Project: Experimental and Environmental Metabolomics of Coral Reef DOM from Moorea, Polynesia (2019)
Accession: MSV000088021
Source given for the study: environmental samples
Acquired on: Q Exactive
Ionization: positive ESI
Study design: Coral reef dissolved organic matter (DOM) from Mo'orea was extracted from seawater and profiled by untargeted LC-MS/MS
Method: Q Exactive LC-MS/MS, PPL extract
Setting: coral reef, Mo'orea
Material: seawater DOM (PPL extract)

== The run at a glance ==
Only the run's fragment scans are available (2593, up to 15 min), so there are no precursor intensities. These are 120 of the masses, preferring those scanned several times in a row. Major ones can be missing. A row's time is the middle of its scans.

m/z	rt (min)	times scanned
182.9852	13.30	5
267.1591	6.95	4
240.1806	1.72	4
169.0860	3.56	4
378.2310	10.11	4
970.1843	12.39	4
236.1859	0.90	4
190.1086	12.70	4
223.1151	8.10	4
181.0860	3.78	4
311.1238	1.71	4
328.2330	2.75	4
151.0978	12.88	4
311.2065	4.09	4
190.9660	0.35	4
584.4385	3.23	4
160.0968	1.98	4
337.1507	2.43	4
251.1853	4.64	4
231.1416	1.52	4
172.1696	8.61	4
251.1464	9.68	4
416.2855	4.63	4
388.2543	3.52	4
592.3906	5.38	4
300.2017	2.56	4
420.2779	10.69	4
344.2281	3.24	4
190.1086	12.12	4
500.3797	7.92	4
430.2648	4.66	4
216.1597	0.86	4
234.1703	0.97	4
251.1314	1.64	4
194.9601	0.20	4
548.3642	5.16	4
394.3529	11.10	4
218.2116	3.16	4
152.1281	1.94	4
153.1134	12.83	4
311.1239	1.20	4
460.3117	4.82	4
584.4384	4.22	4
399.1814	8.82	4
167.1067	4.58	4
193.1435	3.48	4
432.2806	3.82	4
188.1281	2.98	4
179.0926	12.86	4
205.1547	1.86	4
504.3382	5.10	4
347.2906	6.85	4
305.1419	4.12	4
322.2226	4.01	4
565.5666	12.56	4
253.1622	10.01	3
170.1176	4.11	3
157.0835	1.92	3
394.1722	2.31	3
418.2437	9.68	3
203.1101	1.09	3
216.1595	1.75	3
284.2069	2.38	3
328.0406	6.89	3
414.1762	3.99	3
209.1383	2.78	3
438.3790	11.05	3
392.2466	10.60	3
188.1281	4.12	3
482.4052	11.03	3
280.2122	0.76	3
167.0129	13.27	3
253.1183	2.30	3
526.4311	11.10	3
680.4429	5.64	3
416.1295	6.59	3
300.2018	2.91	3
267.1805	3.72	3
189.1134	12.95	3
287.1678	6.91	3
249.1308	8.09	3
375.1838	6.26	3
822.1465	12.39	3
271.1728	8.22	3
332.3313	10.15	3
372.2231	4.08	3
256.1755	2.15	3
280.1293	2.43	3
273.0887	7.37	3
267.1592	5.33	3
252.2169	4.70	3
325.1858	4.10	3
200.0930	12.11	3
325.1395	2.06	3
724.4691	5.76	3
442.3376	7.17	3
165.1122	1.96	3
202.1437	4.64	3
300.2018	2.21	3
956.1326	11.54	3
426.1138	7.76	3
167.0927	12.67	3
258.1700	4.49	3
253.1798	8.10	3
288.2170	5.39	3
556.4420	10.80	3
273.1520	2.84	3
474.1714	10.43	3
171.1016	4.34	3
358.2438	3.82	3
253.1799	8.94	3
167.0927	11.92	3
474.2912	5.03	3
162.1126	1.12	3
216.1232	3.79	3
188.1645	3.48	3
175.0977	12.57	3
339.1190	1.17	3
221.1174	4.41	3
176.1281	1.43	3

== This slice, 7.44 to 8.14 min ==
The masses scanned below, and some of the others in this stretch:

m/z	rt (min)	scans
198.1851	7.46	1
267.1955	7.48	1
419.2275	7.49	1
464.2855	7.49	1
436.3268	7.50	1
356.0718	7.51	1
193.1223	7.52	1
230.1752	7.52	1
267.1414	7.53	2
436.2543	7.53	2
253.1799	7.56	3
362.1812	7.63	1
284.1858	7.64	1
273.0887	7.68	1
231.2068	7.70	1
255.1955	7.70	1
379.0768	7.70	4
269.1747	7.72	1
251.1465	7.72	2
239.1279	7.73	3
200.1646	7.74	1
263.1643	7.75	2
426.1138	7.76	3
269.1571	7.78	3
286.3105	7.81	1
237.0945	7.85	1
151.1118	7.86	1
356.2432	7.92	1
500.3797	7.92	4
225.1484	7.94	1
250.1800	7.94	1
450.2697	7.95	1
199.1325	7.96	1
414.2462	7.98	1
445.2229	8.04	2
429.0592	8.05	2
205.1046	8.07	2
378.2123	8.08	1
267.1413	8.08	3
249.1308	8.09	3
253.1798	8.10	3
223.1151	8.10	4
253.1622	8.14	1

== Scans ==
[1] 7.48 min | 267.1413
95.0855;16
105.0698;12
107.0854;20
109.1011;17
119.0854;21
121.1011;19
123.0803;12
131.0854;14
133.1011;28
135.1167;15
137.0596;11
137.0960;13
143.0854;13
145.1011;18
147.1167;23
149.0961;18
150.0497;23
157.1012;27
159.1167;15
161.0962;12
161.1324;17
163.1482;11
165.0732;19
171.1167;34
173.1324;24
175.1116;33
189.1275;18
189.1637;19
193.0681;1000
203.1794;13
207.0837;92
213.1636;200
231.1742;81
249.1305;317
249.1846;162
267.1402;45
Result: Tentative composition C15H23O2S+. This scan alone may not settle the call.
Fragment ions: 267.1402: C15H23O2S+ (precursor) | 249.1305: C15H21OS+ (H2O lost) | 207.0837: C12H15OS+ (C3H8O lost) | 193.0681: C11H13OS+ (C4H10O lost)

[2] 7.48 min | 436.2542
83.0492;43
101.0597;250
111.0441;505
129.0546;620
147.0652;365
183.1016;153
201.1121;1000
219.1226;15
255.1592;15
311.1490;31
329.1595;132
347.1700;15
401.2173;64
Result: Tentatively (AA-BD)2 linear, O=C(O)CCCCC(=O)OCCCCOC(=O)CCCCC(=O)OCCCCO (C20H34O9, [M+NH4]+).
Candidates for C20H34O9 [M+NH4]+, with the chance of each: (AA-BD)2 linear, O=C(O)CCCCC(=O)OCCCCOC(=O)CCCCC(=O)OCCCCO: 0.63 | other: 0.37
Fragment ions: 401.2173: C20H33O8+ (H2O + NH3 lost) | 201.1121: C10H17O4+ | 183.1016: C10H15O3+ | 147.0652: C6H11O4+ | 129.0546: C6H9O3+ | 111.0441: C6H7O2+ | 101.0597: C5H9O2+ | 83.0492: C5H7O+

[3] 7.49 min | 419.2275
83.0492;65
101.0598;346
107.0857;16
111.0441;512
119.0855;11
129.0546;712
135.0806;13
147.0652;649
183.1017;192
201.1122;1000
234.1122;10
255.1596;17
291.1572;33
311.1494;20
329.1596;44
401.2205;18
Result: Appears at about the same time as scan 2, and together they fit one molecule, C20H34O9, as [M+NH4]+ there and [M+H]+ here. Formula C20H34O9, ion [M+H]+. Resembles (AA-BD)2 linear (O=C(O)CCCCC(=O)OCCCCOC(=O)CCCCC(=O)OCCCCO) but not peak for peak; possibly an isomer.
Fragment ions: 329.1596: C16H25O7+ (C4H10O2 lost) | 255.1596: C14H23O4+ | 201.1122: C10H17O4+ | 183.1017: C10H15O3+ | 147.0652: C6H11O4+ | 129.0546: C6H9O3+ | 111.0441: C6H7O2+ | 101.0598: C5H9O2+ | 83.0492: C5H7O+

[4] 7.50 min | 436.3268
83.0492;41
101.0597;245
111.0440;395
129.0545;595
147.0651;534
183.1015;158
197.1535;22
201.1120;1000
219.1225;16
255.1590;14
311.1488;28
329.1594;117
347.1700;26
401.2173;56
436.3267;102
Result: C22H46NO7+ fits the precursor's mass; [M+NH4]+ of C22H42O7. Structure not assigned.
Fragment ions: 436.3267: C22H46NO7+ (precursor) | 201.1120: C10H17O4+ | 183.1015: C10H15O3+ | 147.0651: C6H11O4+ | 129.0545: C6H9O3+ | 111.0440: C6H7O2+ | 101.0597: C5H9O2+ | 83.0492: C5H7O+

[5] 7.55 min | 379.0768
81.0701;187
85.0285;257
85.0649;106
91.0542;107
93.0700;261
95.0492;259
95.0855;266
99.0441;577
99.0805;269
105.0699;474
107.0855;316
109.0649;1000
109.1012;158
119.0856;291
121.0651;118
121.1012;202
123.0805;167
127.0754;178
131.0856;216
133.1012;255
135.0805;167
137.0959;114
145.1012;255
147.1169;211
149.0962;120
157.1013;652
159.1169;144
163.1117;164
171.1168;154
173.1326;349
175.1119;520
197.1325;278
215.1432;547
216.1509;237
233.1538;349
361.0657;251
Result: Precursor loses H2O to 361.0657. Tentative formulas, best first: C16H20BrN4O2+ 0.72; C19H20ClO4S+ 0.22. The first would be C16H19BrN4O2 as [M+H]+. Assuming C16H20BrN4O2+: fragment formulas: 361.0657 C16H18BrN4O+, 175.1119 C12H15O+, 173.1326 C13H17+, 171.1168 C13H15+, 163.1117 C11H15O+, 159.1169 C12H15+, 157.1013 C12H13+, 149.0962 C10H13O+, 147.1169 C11H15+, 145.1012 C11H13+, 137.0959 C9H13O+, 135.0805 C9H11O+, 133.1012 C10H13+, 131.0856 C10H11+, 127.0754 C7H11O2+, 123.0805 C8H11O+, 121.1012 C9H13+, 121.0651 C8H9O+, 119.0856 C9H11+, 109.1012 C8H13+, 109.0649 C7H9O+, 107.0855 C8H11+, 105.0699 C8H9+, 99.0805 C6H11O+, 99.0441 C5H7O2+, 95.0855 C7H11+, 95.0492 C6H7O+, 93.0700 C7H9+, 91.0542 C7H7+, 85.0649 C5H9O+, 85.0285 C4H5O2+, 81.0701 C6H9+.

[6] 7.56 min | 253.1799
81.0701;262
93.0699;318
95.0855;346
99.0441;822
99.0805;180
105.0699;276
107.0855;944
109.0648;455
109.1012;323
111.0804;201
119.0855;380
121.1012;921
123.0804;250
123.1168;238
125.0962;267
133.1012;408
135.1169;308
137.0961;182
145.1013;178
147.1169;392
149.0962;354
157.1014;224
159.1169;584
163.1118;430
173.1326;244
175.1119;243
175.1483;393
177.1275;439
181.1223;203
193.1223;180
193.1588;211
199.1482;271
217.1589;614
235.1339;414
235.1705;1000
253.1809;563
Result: Likely formula C15H24O3 ([M+H]+, ion C15H25O3+).
Fragment ions: 253.1809: C15H25O3+ (precursor) | 217.1589: C15H21O+ (2 H2O lost) | 199.1482: C15H19+ (3 H2O lost) | 193.1588: C13H21O+ (C2H4O2 lost) | 193.1223: C12H17O2+ (C3H8O lost) | 181.1223: C11H17O2+ (C4H8O lost) | 177.1275: C12H17O+ (C3H8O2 lost) | 175.1483: C13H19+ (C2H6O3 lost) | 175.1119: C12H15O+ | 173.1326: C13H17+ | 163.1118: C11H15O+ (C4H10O2 lost) | 159.1169: C12H15+ | 157.1014: C12H13+ | 149.0962: C10H13O+ | 147.1169: C11H15+ | 137.0961: C9H13O+ | 135.1169: C10H15+ | 133.1012: C10H13+ | 125.0962: C8H13O+ | 123.1168: C9H15+ | 123.0804: C8H11O+ | 121.1012: C9H13+ | 119.0855: C9H11+ | 111.0804: C7H11O+ | 109.1012: C8H13+ | 109.0648: C7H9O+ | 107.0855: C8H11+ | 105.0699: C8H9+ | 99.0805: C6H11O+ | 99.0441: C5H7O2+ | 95.0855: C7H11+ | 93.0699: C7H9+ | 81.0701: C6H9+

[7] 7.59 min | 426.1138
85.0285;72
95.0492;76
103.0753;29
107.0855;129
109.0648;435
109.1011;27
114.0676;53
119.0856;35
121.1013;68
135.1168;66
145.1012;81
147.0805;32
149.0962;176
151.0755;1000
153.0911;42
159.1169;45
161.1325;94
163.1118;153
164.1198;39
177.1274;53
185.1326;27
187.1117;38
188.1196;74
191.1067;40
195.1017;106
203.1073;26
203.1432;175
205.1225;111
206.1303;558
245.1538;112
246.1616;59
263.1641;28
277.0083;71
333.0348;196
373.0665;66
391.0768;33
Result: Small ions: 163.1118 C11H15O+, 161.1325 C12H17+, 151.0755 C9H11O2+, 149.0962 C10H13O+, 145.1012 C11H13+, 135.1168 C10H15+, 121.1013 C9H13+, 109.0648 C7H9O+, 107.0855 C8H11+, 95.0492 C6H7O+, 85.0285 C4H5O2+. Tentative formulas, best first: C13H26NNaO11P+ 0.18.

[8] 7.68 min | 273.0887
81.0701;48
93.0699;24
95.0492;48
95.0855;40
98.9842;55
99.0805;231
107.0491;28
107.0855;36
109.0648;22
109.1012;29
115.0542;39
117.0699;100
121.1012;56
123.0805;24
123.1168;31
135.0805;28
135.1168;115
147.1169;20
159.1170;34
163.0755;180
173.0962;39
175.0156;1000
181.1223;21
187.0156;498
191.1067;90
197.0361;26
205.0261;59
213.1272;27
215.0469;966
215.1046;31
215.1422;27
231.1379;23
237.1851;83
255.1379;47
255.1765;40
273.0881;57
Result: Tentative composition C12H18O5P+. This scan alone may not settle the call.
Fragment ions: 273.0881: C12H18O5P+ (precursor) | 215.0469: C9H12O4P+ (C3H6O lost) | 205.0261: C7H10O5P+ (C5H8 lost) | 191.1067: C12H15O2+ (H3O3P lost) | 187.0156: C7H8O4P+ (C5H10O lost) | 175.0156: C6H8O4P+ (C6H10O lost) | 163.0755: C10H11O2+ | 135.1168: C10H15+ | 121.1012: C9H13+ | 117.0699: C9H9+ | 99.0805: C6H11O+ | 98.9842: H4O4P+ | 95.0492: C6H7O+ | 81.0701: C6H9+

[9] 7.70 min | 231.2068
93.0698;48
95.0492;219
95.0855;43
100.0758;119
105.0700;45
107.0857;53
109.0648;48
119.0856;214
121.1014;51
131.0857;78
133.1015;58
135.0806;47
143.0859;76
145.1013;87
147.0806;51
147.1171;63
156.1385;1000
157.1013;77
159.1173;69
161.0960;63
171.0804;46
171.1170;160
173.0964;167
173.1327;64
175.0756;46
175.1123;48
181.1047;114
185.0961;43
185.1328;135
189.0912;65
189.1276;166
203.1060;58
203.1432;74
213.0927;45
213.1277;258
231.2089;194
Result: Likely formula C12H26N2O2 ([M+H]+, ion C12H27N2O2+).
Candidates for C12H26N2O2 [M+H]+, with the chance of each: 1,1-dibutyl-3-(3-hydroxypropyl)urea, CCCCN(CCCC)C(=O)NCCCO: 0.10 | other: 0.90
Fragment ions: 231.2089: C12H27N2O2+ (precursor) | 156.1385: C9H18NO+ (C3H9NO lost) | 121.1014: C9H13+ | 119.0856: C9H11+ | 109.0648: C7H9O+ | 107.0857: C8H11+ | 105.0700: C8H9+ | 100.0758: C5H10NO+ | 95.0855: C7H11+ | 95.0492: C6H7O+ | 93.0698: C7H9+

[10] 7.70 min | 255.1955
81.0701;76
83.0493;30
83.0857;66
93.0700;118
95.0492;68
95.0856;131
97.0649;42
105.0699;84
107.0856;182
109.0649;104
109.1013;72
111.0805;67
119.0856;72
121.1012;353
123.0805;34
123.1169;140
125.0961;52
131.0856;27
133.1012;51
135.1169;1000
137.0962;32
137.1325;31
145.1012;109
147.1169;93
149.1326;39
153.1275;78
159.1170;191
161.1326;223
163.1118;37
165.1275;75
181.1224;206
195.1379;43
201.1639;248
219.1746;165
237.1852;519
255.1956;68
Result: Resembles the [M+H]+ spectrum of ilicic acid (C=C(C(=O)O)C1CCC2(C)CCCC(C)(O)C2C1, m/z 253.1798); the precursor differs by +H2. So [M+H]+ of C15H26O3. Probably two more hydrogens (a reduced form); the site is not known. Treat the relationship as a lead only.
Fragment ions: 255.1956: C15H27O3+ (precursor) | 237.1852: C15H25O2+ (H2O lost) | 219.1746: C15H23O+ (2 H2O lost) | 201.1639: C15H21+ (3 H2O lost) | 195.1379: C12H19O2+ (C3H8O lost) | 181.1224: C11H17O2+ (C4H10O lost) | 161.1326: C12H17+ | 159.1170: C12H15+ | 149.1326: C11H17+ | 137.1325: C10H17+ | 137.0962: C9H13O+ | 135.1169: C10H15+ | 133.1012: C10H13+ | 131.0856: C10H11+ | 125.0961: C8H13O+ | 123.1169: C9H15+ | 123.0805: C8H11O+ | 121.1012: C9H13+ | 119.0856: C9H11+ | 111.0805: C7H11O+ | 109.1013: C8H13+ | 109.0649: C7H9O+ | 107.0856: C8H11+ | 105.0699: C8H9+ | 97.0649: C6H9O+ | 95.0856: C7H11+ | 93.0700: C7H9+ | 83.0857: C6H11+ | 81.0701: C6H9+

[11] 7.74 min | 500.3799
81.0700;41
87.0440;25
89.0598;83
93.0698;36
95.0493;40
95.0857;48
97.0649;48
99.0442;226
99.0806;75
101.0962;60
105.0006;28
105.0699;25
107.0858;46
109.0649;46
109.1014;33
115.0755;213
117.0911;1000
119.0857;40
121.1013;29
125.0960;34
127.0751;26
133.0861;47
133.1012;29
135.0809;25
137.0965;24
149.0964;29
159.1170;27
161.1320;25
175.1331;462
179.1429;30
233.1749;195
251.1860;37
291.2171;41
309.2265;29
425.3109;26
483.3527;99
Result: Likely PPG (8), CC(O)COC(C)COC(C)COC(C)COC(C)COC(C)COC(C)COC(C)CO (C24H50O9, [M+NH4]+). Class: Organooxygen compounds.
Candidates for C24H50O9 [M+NH4]+, with the chance of each: PPG (8), CC(O)COC(C)COC(C)COC(C)COC(C)COC(C)COC(C)COC(C)CO: 0.73 | OCCCOCCCOCCCOCCCOCCCOCCCOCCCOCCCO: 0.05 | CC(O)COC(C)COC(C)COC(C)COCC(C)OCC(C)OCC(C)OCC(C)O: 0.04 | other: 0.18
Fragment ions: 483.3527: C24H51O9+ (NH3 lost) | 233.1749: C12H25O4+ | 175.1331: C9H19O3+ | 133.0861: C6H13O3+ | 119.0857: C9H11+ | 117.0911: C6H13O2+ | 115.0755: C6H11O2+ | 109.0649: C7H9O+ | 107.0858: C8H11+ | 101.0962: C6H13O+ | 99.0806: C6H11O+ | 99.0442: C5H7O2+ | 97.0649: C6H9O+ | 95.0857: C7H11+ | 95.0493: C6H7O+ | 89.0598: C4H9O2+ (*COC(C)CO) | 81.0700: C6H9+

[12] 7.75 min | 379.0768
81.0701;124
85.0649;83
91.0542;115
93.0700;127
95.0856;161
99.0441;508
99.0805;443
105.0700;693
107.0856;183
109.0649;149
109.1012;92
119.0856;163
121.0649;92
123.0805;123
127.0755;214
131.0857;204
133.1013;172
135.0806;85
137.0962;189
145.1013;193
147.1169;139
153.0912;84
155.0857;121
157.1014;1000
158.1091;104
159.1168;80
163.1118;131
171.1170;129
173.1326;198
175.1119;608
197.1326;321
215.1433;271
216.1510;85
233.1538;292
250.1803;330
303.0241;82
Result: Small ions: 173.1326 C13H17+, 171.1170 C13H15+, 163.1118 C11H15O+, 159.1168 C12H15+, 157.1014 C12H13+, 155.0857 C12H11+, 153.0912 C9H13O2+, 147.1169 C11H15+, 145.1013 C11H13+, 137.0962 C9H13O+, 135.0806 C9H11O+, 133.1013 C10H13+, 131.0857 C10H11+, 127.0755 C7H11O2+, 123.0805 C8H11O+, 121.0649 C8H9O+, 119.0856 C9H11+, 109.1012 C8H13+, 109.0649 C7H9O+, 107.0856 C8H11+, 105.0700 C8H9+, 99.0805 C6H11O+, 99.0441 C5H7O2+, 95.0856 C7H11+, 93.0700 C7H9+, 91.0542 C7H7+, 85.0649 C5H9O+, 81.0701 C6H9+. Tentative formulas, best first: C16H20BrN4O2+ 0.25; C19H20ClO4S+ 0.08.

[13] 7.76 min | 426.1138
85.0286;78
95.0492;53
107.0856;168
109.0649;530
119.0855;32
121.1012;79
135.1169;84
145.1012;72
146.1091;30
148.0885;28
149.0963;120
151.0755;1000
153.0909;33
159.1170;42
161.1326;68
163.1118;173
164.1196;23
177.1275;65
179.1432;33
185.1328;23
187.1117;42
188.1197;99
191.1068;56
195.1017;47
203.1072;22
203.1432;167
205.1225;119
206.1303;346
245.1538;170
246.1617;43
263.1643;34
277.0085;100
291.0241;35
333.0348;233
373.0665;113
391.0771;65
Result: Small ions: 163.1118 C11H15O+, 161.1326 C12H17+, 151.0755 C9H11O2+, 149.0963 C10H13O+, 145.1012 C11H13+, 135.1169 C10H15+, 121.1012 C9H13+, 109.0649 C7H9O+, 107.0856 C8H11+, 95.0492 C6H7O+, 85.0286 C4H5O2+. Tentative formulas, best first: C13H26NNaO11P+ 0.18; C17H20N3O10+ 0.17.

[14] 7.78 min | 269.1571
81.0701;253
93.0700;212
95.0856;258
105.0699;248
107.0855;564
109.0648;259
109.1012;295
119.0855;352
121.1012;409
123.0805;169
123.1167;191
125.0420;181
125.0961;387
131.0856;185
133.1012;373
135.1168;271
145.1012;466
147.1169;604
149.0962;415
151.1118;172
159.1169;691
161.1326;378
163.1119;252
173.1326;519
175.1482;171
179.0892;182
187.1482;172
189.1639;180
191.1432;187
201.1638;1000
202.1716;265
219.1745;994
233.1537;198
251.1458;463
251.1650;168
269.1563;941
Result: Likely formula C15H24O2S ([M+H]+, ion C15H25O2S+).
Fragment ions: 269.1563: C15H25O2S+ (precursor) | 251.1458: C15H23OS+ (H2O lost) | 233.1537: C15H21O2+ | 219.1745: C15H23O+ (H2OS lost) | 202.1716: C15H22+• | 201.1638: C15H21+ | 191.1432: C13H19O+ (C2H6OS lost) | 189.1639: C14H21+ (CH4O2S lost) | 187.1482: C14H19+ | 179.0892: C11H15S+ (C4H10O2 lost) | 175.1482: C13H19+ (C2H6O2S lost) | 173.1326: C13H17+ | 163.1119: C11H15O+ | 161.1326: C12H17+ | 159.1169: C12H15+ | 151.1118: C10H15O+ | 149.0962: C10H13O+ | 147.1169: C11H15+ | 145.1012: C11H13+ | 135.1168: C10H15+ | 133.1012: C10H13+ | 131.0856: C10H11+ | 125.0961: C8H13O+ | 125.0420: C7H9S+ | 123.1167: C9H15+ | 123.0805: C8H11O+ | 121.1012: C9H13+ | 119.0855: C9H11+ | 109.1012: C8H13+ | 109.0648: C7H9O+ | 107.0855: C8H11+ | 105.0699: C8H9+ | 95.0856: C7H11+ | 93.0700: C7H9+ | 81.0701: C6H9+

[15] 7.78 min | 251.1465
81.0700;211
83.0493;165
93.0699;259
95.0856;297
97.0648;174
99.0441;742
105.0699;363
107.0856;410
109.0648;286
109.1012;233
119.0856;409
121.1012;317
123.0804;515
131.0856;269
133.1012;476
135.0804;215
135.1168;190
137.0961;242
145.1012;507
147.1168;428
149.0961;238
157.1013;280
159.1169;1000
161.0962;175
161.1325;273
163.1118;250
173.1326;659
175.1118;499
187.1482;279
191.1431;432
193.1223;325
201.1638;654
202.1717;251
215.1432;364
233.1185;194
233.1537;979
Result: Tentative composition C15H23OS+. This ion alone may not settle the call.
Fragment ions: 215.1432: C15H19O+ | 202.1717: C15H22+• | 201.1638: C15H21+ (H2OS lost) | 191.1431: C13H19O+ (C2H4S lost) | 187.1482: C14H19+ (CH4OS lost) | 175.1118: C12H15O+ (C3H8S lost) | 173.1326: C13H17+ (C2H6OS lost) | 163.1118: C11H15O+ (C4H8S lost) | 161.1325: C12H17+ (C3H6OS lost) | 161.0962: C11H13O+ (C4H10S lost) | 159.1169: C12H15+ (C3H8OS lost) | 157.1013: C12H13+ | 149.0961: C10H13O+ | 147.1168: C11H15+ | 145.1012: C11H13+ | 137.0961: C9H13O+ | 135.1168: C10H15+ | 135.0804: C9H11O+ | 133.1012: C10H13+ | 131.0856: C10H11+ | 123.0804: C8H11O+ | 121.1012: C9H13+ | 119.0856: C9H11+ | 109.1012: C8H13+ | 109.0648: C7H9O+ | 107.0856: C8H11+ | 105.0699: C8H9+ | 97.0648: C6H9O+ | 95.0856: C7H11+ | 93.0699: C7H9+ | 83.0493: C5H7O+ | 81.0700: C6H9+

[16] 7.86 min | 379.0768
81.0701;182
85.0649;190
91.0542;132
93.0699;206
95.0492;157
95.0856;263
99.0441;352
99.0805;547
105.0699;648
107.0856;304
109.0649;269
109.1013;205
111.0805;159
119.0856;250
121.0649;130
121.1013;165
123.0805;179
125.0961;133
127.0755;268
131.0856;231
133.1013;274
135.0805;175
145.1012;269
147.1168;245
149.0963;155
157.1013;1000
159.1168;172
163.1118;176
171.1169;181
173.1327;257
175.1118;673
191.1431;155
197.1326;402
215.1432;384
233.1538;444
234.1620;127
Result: Small ions: 173.1327 C13H17+, 171.1169 C13H15+, 163.1118 C11H15O+, 159.1168 C12H15+, 157.1013 C12H13+, 149.0963 C10H13O+, 147.1168 C11H15+, 145.1012 C11H13+, 135.0805 C9H11O+, 133.1013 C10H13+, 131.0856 C10H11+, 127.0755 C7H11O2+, 125.0961 C8H13O+, 123.0805 C8H11O+, 121.1013 C9H13+, 121.0649 C8H9O+, 119.0856 C9H11+, 111.0805 C7H11O+, 109.1013 C8H13+, 109.0649 C7H9O+, 107.0856 C8H11+, 105.0699 C8H9+, 99.0805 C6H11O+, 99.0441 C5H7O2+, 95.0856 C7H11+, 95.0492 C6H7O+, 93.0699 C7H9+, 91.0542 C7H7+, 85.0649 C5H9O+, 81.0701 C6H9+. Tentative formulas, best first: C19H20ClO4S+ 0.11.

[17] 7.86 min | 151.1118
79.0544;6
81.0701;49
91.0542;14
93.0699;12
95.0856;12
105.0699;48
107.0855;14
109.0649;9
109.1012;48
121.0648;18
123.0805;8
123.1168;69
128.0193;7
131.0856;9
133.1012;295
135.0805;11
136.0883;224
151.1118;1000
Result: Ion formula C10H15O+; adduct and structure open.
Fragment ions: 151.1118: C10H15O+ (precursor) | 136.0883: C9H12O+• | 133.1012: C10H13+ (H2O lost) | 123.1168: C9H15+ (CO lost) | 121.0648: C8H9O+ (C2H6 lost) | 109.1012: C8H13+ (C2H2O lost) | 107.0855: C8H11+ (C2H4O lost) | 105.0699: C8H9+ (C2H6O lost) | 95.0856: C7H11+ (C3H4O lost) | 91.0542: C7H7+ (C3H8O lost) | 81.0701: C6H9+ (C4H6O lost)

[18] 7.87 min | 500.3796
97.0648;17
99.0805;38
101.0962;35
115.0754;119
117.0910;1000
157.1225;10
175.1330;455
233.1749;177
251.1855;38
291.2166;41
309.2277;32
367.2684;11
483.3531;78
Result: Likely PPG (8), CC(O)COC(C)COC(C)COC(C)COC(C)COC(C)COC(C)COC(C)CO (C24H50O9, [M+NH4]+).
Candidates for C24H50O9 [M+NH4]+, with the chance of each: PPG (8), CC(O)COC(C)COC(C)COC(C)COC(C)COC(C)COC(C)COC(C)CO: 0.77 | OCCCOCCCOCCCOCCCOCCCOCCCOCCCOCCCO: 0.05 | CC(O)COC(C)COC(C)COC(C)COCC(C)OCC(C)OCC(C)OCC(C)O: 0.04 | other: 0.14
Fragment ions: 483.3531: C24H51O9+ (NH3 lost) | 233.1749: C12H25O4+ | 175.1330: C9H19O3+ | 117.0910: C6H13O2+ | 115.0754: C6H11O2+

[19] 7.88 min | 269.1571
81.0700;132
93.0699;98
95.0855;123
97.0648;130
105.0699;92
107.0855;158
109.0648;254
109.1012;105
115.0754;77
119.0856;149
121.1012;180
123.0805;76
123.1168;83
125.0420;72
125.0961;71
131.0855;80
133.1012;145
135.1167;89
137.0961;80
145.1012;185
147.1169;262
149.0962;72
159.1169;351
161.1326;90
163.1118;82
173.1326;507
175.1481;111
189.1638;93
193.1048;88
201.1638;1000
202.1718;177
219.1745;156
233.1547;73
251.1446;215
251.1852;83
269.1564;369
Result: Likely formula C15H24O2S ([M+H]+, ion C15H25O2S+).
Fragment ions: 269.1564: C15H25O2S+ (precursor) | 233.1547: C15H21O2+ | 219.1745: C15H23O+ (H2OS lost) | 202.1718: C15H22+• | 201.1638: C15H21+ | 193.1048: C12H17S+ (C3H8O2 lost) | 189.1638: C14H21+ (CH4O2S lost) | 175.1481: C13H19+ (C2H6O2S lost) | 173.1326: C13H17+ | 163.1118: C11H15O+ | 161.1326: C12H17+ | 159.1169: C12H15+ | 149.0962: C10H13O+ | 147.1169: C11H15+ | 145.1012: C11H13+ | 137.0961: C9H13O+ | 135.1167: C10H15+ | 133.1012: C10H13+ | 131.0855: C10H11+ | 125.0961: C8H13O+ | 125.0420: C7H9S+ | 123.1168: C9H15+ | 123.0805: C8H11O+ | 121.1012: C9H13+ | 119.0856: C9H11+ | 115.0754: C6H11O2+ | 109.1012: C8H13+ | 109.0648: C7H9O+ | 107.0855: C8H11+ | 105.0699: C8H9+ | 97.0648: C6H9O+ | 95.0855: C7H11+ | 93.0699: C7H9+ | 81.0700: C6H9+

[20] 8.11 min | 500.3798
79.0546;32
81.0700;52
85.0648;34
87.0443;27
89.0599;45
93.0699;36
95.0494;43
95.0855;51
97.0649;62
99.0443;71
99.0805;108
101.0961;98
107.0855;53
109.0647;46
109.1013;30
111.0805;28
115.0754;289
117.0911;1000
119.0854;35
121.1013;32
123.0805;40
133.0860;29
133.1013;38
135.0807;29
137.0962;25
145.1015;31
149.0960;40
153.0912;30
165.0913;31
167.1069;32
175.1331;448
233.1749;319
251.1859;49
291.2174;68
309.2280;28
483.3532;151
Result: Likely PPG (8), CC(O)COC(C)COC(C)COC(C)COC(C)COC(C)COC(C)COC(C)CO (C24H50O9, [M+NH4]+). Class: Organooxygen compounds.
Candidates for C24H50O9 [M+NH4]+, with the chance of each: PPG (8), CC(O)COC(C)COC(C)COC(C)COC(C)COC(C)COC(C)COC(C)CO: 0.74 | OCCCOCCCOCCCOCCCOCCCOCCCOCCCOCCCO: 0.05 | CC(O)COC(C)COC(C)COC(C)COCC(C)OCC(C)OCC(C)OCC(C)O: 0.04 | other: 0.17
Fragment ions: 483.3532: C24H51O9+ (NH3 lost) | 251.1859: C12H27O5+ | 233.1749: C12H25O4+ | 175.1331: C9H19O3+ | 149.0960: C10H13O+ | 123.0805: C8H11O+ | 117.0911: C6H13O2+ | 115.0754: C6H11O2+ | 109.0647: C7H9O+ | 107.0855: C8H11+ | 101.0961: C6H13O+ | 99.0805: C6H11O+ | 99.0443: C5H7O2+ | 97.0649: C6H9O+ | 95.0855: C7H11+ | 95.0494: C6H7O+ | 89.0599: C4H9O2+ (*COC(C)CO) | 81.0700: C6H9+

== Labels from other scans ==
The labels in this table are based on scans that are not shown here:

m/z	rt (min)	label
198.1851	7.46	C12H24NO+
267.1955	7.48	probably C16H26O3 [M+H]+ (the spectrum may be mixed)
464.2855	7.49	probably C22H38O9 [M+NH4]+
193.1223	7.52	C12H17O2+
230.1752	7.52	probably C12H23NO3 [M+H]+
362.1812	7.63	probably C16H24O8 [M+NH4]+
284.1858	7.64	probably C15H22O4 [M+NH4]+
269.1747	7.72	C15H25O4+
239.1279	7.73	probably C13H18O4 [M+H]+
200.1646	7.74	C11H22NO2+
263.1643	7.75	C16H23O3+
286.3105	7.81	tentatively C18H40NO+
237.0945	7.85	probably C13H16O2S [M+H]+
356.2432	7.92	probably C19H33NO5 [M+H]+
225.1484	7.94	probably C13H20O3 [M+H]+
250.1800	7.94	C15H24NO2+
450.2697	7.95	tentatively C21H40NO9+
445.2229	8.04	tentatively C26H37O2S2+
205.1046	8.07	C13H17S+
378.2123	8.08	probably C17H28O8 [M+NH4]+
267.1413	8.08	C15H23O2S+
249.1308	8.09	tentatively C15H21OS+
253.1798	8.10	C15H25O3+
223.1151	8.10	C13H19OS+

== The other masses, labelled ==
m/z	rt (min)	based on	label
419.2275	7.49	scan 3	tentatively (AA-BD)2 linear or an isomer, C20H34O9 [M+H]+, usually a lab contaminant
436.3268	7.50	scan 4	probably C22H42O7 [M+NH4]+
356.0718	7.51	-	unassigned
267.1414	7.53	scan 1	tentatively C15H23O2S+
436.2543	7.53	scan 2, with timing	probably [M+NH4]+ of the molecule that gives 419.2275 (tentatively (AA-BD)2 linear or an isomer), usually a lab contaminant
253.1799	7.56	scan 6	probably C15H24O3 [M+H]+
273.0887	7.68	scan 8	tentatively C12H18O5P+
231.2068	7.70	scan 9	probably C12H26N2O2 [M+H]+
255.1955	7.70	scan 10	probably C15H26O3 [M+H]+
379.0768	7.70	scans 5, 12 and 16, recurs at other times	unassigned (perhaps background, or a peak's tail)
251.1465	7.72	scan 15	tentatively C15H23OS+
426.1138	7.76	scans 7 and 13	unassigned
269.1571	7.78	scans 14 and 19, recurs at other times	probably C15H24O2S [M+H]+ (perhaps background, or a peak's tail)
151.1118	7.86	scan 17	C10H15O+
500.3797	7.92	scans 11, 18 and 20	likely PPG (8), C24H50O9 [M+NH4]+, usually a lab contaminant
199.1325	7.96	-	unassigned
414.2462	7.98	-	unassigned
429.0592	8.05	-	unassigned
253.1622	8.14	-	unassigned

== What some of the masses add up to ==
- At 7.49 min, 2 masses probably come from one molecule, tentatively (AA-BD)2 linear or an isomer (C20H34O9), usually a lab contaminant: 419.2275 [M+H]+ and 436.2543 [M+NH4]+.